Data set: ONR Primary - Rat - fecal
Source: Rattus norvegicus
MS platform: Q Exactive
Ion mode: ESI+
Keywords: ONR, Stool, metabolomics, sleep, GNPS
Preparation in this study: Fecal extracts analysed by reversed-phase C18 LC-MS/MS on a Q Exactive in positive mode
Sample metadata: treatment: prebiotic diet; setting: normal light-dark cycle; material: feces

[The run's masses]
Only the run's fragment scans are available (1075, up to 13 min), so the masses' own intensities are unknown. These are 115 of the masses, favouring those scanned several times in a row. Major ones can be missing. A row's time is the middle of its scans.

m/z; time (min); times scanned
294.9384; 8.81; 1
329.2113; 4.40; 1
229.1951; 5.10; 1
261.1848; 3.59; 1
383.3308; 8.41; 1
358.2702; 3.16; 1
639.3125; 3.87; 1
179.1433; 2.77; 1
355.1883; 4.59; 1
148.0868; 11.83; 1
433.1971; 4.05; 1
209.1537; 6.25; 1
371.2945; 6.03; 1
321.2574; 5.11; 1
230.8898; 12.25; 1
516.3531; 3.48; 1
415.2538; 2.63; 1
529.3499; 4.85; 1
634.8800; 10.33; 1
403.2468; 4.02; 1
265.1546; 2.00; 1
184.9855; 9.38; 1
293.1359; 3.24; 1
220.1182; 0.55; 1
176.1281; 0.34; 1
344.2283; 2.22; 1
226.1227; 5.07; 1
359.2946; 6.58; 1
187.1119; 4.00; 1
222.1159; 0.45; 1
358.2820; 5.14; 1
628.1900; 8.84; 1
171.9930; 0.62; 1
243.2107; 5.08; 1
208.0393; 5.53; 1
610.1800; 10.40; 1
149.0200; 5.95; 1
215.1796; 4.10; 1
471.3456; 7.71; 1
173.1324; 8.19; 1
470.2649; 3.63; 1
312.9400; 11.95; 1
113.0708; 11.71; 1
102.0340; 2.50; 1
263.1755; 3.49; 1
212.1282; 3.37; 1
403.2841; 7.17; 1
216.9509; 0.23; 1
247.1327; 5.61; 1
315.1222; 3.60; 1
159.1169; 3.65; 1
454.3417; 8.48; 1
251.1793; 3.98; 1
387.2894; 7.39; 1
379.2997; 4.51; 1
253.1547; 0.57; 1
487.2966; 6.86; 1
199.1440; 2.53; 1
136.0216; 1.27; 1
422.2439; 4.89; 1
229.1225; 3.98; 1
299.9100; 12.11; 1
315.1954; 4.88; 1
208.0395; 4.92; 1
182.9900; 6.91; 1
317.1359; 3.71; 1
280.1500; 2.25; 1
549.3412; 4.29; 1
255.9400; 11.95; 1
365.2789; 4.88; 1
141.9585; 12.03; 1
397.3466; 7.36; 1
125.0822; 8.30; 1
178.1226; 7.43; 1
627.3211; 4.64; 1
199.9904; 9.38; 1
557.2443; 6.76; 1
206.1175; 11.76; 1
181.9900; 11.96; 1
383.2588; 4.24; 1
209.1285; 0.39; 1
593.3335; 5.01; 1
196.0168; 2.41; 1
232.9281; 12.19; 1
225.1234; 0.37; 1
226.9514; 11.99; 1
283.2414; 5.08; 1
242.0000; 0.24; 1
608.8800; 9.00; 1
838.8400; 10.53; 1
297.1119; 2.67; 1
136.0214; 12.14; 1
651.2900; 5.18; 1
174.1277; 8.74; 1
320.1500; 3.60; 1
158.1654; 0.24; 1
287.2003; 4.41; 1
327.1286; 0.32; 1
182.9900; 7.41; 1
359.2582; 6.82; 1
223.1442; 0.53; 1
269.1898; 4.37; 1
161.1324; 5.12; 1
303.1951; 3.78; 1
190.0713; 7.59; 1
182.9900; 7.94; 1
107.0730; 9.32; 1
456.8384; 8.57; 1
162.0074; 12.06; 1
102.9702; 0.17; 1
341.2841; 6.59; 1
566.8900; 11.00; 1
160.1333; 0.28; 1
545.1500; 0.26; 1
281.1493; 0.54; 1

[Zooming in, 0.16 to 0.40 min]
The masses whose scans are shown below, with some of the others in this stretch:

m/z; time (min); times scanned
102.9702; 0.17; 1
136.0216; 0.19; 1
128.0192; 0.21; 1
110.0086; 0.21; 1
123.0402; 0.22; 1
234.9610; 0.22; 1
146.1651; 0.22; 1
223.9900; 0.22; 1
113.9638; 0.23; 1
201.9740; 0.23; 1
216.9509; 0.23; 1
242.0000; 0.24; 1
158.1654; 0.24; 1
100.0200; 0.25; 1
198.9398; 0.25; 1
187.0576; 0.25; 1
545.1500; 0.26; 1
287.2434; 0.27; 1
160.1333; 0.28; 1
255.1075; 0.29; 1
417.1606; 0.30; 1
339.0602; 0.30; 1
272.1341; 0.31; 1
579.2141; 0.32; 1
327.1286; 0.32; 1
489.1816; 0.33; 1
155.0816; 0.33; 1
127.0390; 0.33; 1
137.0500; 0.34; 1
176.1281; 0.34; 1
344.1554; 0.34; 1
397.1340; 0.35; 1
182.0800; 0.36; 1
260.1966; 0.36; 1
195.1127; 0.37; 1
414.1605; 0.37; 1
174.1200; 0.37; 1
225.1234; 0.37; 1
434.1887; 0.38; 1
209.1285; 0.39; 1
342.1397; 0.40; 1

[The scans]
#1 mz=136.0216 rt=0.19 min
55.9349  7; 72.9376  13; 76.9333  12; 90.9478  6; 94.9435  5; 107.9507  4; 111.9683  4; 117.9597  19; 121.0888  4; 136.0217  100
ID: Likely inorganic or metal-containing ion. (p = 0.80)

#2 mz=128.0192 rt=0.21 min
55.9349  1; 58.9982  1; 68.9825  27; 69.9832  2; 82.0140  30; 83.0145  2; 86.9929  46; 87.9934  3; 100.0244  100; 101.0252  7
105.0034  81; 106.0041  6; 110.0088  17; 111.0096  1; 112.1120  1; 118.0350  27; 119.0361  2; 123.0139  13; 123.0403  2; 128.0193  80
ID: Reads as magnesium adduct ion (MgC3H6NO3+). (p = 0.73)

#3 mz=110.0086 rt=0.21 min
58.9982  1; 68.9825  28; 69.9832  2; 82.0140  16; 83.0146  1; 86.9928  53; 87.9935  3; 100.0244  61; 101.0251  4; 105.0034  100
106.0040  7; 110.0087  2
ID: Reads as magnesium adduct ion (MgC3H4NO2+). (p = 0.96)

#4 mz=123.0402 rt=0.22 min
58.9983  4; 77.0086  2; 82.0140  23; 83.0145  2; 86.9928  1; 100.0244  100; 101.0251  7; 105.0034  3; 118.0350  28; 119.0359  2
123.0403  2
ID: Reads as magnesium adduct ion (MgC4H7N2O+). (p = 0.89)

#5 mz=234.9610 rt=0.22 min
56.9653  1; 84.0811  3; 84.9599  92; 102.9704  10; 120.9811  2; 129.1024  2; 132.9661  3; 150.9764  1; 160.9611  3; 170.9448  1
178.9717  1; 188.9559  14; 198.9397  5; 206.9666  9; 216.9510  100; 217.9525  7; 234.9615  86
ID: Likely inorganic or metal-containing ion. (p = 0.80)

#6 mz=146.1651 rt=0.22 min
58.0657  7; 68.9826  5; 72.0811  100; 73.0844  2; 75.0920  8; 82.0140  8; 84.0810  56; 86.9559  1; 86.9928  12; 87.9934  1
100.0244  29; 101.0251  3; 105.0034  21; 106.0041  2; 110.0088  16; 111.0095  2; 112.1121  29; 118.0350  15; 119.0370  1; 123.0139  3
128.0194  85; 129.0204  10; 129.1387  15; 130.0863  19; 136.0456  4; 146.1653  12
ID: [M+H]+ of C7H19N3, probably spermidine, NCCCCNCCCN. Some main peaks are unassigned, so the spectrum may be mixed.

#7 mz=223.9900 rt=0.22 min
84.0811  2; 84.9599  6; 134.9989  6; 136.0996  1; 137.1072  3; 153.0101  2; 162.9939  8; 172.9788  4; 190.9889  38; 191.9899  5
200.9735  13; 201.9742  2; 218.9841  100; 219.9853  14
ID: Likely metal adduct ion. (p = 0.58)

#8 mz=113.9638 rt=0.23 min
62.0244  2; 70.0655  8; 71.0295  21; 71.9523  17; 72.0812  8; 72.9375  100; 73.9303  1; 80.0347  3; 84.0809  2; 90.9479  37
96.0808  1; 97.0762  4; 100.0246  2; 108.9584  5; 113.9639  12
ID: Reads as iron adduct ion (FeC2H4NO+). (p = 0.97)

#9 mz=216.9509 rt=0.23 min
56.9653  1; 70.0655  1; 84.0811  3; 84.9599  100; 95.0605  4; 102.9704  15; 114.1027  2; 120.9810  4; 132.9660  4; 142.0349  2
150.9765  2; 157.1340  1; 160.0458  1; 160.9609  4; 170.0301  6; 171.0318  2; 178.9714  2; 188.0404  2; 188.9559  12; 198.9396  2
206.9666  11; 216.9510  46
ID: Likely inorganic or metal-containing ion. (p = 0.80)

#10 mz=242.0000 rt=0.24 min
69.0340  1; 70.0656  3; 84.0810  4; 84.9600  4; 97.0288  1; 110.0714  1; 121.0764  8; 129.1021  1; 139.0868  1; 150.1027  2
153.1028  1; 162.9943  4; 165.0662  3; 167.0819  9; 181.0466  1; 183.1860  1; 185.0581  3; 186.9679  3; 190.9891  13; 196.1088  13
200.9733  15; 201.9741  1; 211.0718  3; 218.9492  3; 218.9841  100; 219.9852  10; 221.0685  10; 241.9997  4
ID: Likely inorganic or metal-containing ion. This scan alone may not settle the call. (p = 0.78)

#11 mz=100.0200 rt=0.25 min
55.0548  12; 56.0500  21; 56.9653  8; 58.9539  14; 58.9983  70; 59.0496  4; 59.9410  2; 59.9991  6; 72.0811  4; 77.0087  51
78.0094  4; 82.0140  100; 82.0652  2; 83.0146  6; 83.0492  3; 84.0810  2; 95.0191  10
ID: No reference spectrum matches. No formula scored well.

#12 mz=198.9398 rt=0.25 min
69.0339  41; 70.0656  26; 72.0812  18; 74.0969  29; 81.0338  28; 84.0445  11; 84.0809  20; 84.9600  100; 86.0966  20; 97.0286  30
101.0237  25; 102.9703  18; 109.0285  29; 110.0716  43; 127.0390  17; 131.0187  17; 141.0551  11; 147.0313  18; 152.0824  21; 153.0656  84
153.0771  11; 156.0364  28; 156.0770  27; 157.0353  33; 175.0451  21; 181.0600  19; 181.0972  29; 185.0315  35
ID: Likely inorganic or metal-containing ion. This scan alone may not settle the call. (p = 0.78)

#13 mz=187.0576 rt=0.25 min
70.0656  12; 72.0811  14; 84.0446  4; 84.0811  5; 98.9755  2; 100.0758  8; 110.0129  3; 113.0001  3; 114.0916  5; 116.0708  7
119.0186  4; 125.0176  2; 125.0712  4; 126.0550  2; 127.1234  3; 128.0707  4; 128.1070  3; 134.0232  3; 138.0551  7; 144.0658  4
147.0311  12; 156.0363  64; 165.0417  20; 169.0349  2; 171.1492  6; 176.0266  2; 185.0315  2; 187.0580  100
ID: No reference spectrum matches. No formula scored well. Low-mass fragments fit 84.0446 C4H6NO+.

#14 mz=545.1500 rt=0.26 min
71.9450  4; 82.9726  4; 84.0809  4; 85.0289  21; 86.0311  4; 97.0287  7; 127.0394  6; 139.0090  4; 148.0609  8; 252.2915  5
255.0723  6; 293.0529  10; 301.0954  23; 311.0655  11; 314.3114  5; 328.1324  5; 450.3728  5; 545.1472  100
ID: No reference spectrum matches. No formula scored well. Low-mass fragments fit 148.0609 C5H10NO4+, 127.0394 C6H7O3+, 97.0287 C5H5O2+, 85.0289 C4H5O2+, 84.0809 C5H10N+.

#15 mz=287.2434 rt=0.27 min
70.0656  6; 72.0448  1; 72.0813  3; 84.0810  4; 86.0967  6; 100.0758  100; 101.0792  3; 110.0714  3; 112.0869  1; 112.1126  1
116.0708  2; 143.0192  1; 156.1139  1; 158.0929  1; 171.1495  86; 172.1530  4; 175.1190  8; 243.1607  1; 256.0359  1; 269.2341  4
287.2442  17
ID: [M+H]+ of C14H30N4O2, probably N1,N12-Diacetylspermine, CC(=O)NCCCNCCCCNCCCNC(C)=O. (p = 0.73). Likely class: Carboximidic acids and derivatives.
Possible structures for C14H30N4O2 [M+H]+ (probability): N1,N12-Diacetylspermine, CC(=O)NCCCNCCCCNCCCNC(C)=O, p=0.73; none of these, p=0.27
Peaks: 287.2442: precursor; 175.1190: C6H15N4O2+; 171.1495: C9H19N2O+; 100.0758: C5H10NO+; 86.0967: C5H12N+; 84.0810: C5H10N+; 70.0656: C4H8N+

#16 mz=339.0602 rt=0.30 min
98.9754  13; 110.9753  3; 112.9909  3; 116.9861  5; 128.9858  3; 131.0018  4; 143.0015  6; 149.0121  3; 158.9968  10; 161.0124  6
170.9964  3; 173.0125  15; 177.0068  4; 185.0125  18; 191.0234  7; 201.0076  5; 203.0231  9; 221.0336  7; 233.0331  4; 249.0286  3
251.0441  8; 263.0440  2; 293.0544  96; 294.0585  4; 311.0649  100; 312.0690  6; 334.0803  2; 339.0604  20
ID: Likely metal adduct ion. (p = 0.72)

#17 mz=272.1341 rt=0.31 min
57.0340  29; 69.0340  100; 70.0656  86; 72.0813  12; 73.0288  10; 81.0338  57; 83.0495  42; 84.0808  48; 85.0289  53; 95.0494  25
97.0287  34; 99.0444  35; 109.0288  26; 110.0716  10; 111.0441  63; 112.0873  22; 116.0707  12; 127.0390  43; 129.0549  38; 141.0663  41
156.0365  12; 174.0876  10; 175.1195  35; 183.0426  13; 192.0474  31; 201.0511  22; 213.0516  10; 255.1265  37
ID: Best ion formula, uncertain: C9H22NO8+. (p = 0.78).
Peaks: 129.0549: C6H9O3+; 127.0390: C6H7O3+; 111.0441: C6H7O2+; 109.0288: C6H5O2+; 99.0444: C5H7O2+; 97.0287: C5H5O2+; 95.0494: C6H7O+; 85.0289: C4H5O2+; 83.0495: C5H7O+; 81.0338: C5H5O+; 73.0288: C3H5O2+; 69.0340: C4H5O+; 57.0340: C3H5O+

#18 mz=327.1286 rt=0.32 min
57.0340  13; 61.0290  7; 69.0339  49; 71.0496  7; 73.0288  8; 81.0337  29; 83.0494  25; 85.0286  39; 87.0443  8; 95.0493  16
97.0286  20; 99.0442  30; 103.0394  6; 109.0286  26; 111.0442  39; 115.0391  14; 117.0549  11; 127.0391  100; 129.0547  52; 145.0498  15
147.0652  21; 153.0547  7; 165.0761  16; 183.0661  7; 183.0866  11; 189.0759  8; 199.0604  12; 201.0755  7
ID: Composition C12H23O10+; not identified further. (p = 1.00). Likely class: Fatty Acyls.
Possible structures for C12H24O11 [M+H-H2O]+ (probability): maltitol, OCC(O)C(O)C(OC1OC(CO)C(O)C(O)C1O)C(O)CO, p=0.28; alpha-Galf-(1->2)-Gal-OH, OCC(O)C(O)C(O)C(CO)OC1OC(C(O)CO)C(O)C1O, p=0.03; none of these, p=0.69
Peaks: 201.0755: C9H13O5+; 199.0604: C9H11O5+; 189.0759: C8H13O5+; 183.0866: C6H15O6+; 183.0661: C9H11O4+; 165.0761: C6H13O5+; 153.0547: C8H9O3+; 147.0652: C6H11O4+; 145.0498: C6H9O4+; 129.0547: C6H9O3+; 127.0391: C6H7O3+; 117.0549: C5H9O3+; 115.0391: C5H7O3+; 111.0442: C6H7O2+; 109.0286: C6H5O2+; 103.0394: C4H7O3+; 99.0442: C5H7O2+; 97.0286: C5H5O2+; 95.0493: C6H7O+; 87.0443: C4H7O2+; 85.0286: C4H5O2+; 83.0494: C5H7O+; 81.0337: C5H5O+; 73.0288: C3H5O2+; 71.0496: C4H7O+; 69.0339: C4H5O+; 61.0290: C2H5O2+; 57.0340: C3H5O+

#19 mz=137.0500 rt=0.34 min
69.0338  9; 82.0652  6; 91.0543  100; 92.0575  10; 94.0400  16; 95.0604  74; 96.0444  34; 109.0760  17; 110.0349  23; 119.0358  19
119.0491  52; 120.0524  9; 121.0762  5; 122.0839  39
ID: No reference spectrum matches. No formula scored well.

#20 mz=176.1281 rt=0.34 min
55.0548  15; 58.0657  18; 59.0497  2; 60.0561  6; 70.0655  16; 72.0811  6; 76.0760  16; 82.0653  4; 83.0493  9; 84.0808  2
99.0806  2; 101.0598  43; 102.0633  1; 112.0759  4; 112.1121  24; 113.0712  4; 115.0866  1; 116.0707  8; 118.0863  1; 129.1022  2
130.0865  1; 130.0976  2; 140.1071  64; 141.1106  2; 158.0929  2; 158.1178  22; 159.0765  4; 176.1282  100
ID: Tentatively 5-(2-hydroxypropylamino)pentanoic acid, CC(O)CNCCCCC(=O)O (C8H17NO3, [M+H]+). (p = 0.65).
Possible structures for C8H17NO3 [M+H]+ (probability): 5-(2-hydroxypropylamino)pentanoic acid, CC(O)CNCCCCC(=O)O, p=0.65; none of these, p=0.35
Peaks: 176.1282: precursor; 158.1178: C8H16NO2+; 140.1071: C8H14NO+; 116.0707: C5H10NO2+; 112.1121: C7H14N+; 112.0759: C6H10NO+; 101.0598: C5H9O2+; 83.0493: C5H7O+; 82.0653: C5H8N+; 76.0760: C3H10NO+; 72.0811: C4H10N+; 70.0655: C4H8N+; 58.0657: C3H8N+; 55.0548: C4H7+

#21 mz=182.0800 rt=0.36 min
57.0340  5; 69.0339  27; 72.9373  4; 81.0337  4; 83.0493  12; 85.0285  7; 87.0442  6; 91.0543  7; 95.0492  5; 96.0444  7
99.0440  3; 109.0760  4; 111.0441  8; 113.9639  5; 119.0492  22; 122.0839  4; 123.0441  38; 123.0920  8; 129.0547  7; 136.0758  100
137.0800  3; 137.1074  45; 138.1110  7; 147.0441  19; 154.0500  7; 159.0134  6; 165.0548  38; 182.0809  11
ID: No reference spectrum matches. No formula scored well. Neutral losses: NH3 to 165.0548, H2O + NH3 to 147.0441, CH2O2 to 136.0758. Low-mass fragments fit 154.0500 C7H8NO3+, 136.0758 C8H10NO+, 129.0547 C6H9O3+, 123.0441 C7H7O2+, 111.0441 C6H7O2+, 96.0444 C5H6NO+, 91.0543 C7H7+, 87.0442 C4H7O2+, 85.0285 C4H5O2+, 83.0493 C5H7O+, 69.0339 C4H5O+.

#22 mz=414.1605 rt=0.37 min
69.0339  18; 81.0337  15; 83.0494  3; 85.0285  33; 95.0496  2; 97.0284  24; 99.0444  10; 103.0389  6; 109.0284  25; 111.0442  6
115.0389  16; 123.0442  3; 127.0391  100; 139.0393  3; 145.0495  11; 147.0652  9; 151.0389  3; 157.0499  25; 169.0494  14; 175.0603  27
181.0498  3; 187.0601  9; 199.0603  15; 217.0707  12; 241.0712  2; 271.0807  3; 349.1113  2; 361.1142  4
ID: C15H28NO12+; most likely C15H24O12 as [M+NH4]+. No structure assigned. (p = 0.81).
Peaks: 217.0707: C9H13O6+; 199.0603: C9H11O5+; 187.0601: C8H11O5+; 175.0603: C7H11O5+; 169.0494: C8H9O4+; 157.0499: C7H9O4+; 147.0652: C6H11O4+; 145.0495: C6H9O4+; 127.0391: C6H7O3+; 115.0389: C5H7O3+; 111.0442: C6H7O2+; 109.0284: C6H5O2+; 103.0389: C4H7O3+; 99.0444: C5H7O2+; 97.0284: C5H5O2+; 85.0285: C4H5O2+; 81.0337: C5H5O+; 69.0339: C4H5O+

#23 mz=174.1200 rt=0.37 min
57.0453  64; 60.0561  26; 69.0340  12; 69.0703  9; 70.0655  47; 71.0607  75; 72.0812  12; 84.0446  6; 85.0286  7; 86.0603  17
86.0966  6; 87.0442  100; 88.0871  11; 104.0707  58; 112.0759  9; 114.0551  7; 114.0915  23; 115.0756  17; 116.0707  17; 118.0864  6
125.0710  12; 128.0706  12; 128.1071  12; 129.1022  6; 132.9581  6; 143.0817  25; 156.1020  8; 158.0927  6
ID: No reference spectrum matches. No formula scored well.

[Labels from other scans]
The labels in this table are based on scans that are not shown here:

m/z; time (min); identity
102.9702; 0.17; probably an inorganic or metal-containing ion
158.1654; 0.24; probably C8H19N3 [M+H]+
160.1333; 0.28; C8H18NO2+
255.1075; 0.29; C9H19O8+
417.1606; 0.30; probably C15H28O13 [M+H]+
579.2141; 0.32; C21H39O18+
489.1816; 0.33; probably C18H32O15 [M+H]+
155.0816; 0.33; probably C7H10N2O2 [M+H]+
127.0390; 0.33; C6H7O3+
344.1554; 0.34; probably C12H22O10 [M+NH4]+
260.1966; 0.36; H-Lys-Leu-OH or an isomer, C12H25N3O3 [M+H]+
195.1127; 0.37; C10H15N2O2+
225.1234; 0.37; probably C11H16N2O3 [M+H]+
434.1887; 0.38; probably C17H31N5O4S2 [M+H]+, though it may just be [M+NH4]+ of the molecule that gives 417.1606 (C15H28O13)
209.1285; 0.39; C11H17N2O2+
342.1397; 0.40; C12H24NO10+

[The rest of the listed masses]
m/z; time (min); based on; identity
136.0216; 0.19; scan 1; probably an inorganic or metal-containing ion
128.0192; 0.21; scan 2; probably a magnesium adduct ion
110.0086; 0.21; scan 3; probably a magnesium adduct ion
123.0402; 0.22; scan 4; probably a magnesium adduct ion
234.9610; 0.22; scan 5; probably an inorganic or metal-containing ion
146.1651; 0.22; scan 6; likely spermidine, C7H19N3 [M+H]+ (the spectrum may be mixed)
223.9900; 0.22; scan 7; probably a metal adduct ion
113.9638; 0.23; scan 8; probably an iron adduct ion
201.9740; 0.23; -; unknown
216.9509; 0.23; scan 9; probably an inorganic or metal-containing ion
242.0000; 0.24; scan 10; probably an inorganic or metal-containing ion
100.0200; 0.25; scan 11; unknown
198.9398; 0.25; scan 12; probably an inorganic or metal-containing ion
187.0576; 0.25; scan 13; unknown
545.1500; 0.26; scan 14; unknown
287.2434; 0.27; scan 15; likely N1,N12-Diacetylspermine, C14H30N4O2 [M+H]+
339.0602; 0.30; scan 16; probably a metal adduct ion
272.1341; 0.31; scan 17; tentatively C9H22NO8+
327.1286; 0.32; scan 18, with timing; probably [M+H]+ of the molecule that gives 344.1554 (C12H22O10)
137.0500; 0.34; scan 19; unknown
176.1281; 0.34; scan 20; tentatively 5-(2-hydroxypropylamino)pentanoic acid, C8H17NO3 [M+H]+
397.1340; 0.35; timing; probably [M+H]+ of the molecule that gives 414.1605 (C15H24O12)
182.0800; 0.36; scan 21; unknown
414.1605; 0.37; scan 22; probably C15H24O12 [M+NH4]+
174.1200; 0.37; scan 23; unknown

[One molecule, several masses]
- At 0.34 min, 2 masses probably come from one molecule, C12H22O10: 344.1554 [M+NH4]+ and 327.1286 [M+H]+.
- At 0.37 min, 2 masses probably come from one molecule, C15H24O12: 414.1605 [M+NH4]+ and 397.1340 [M+H]+.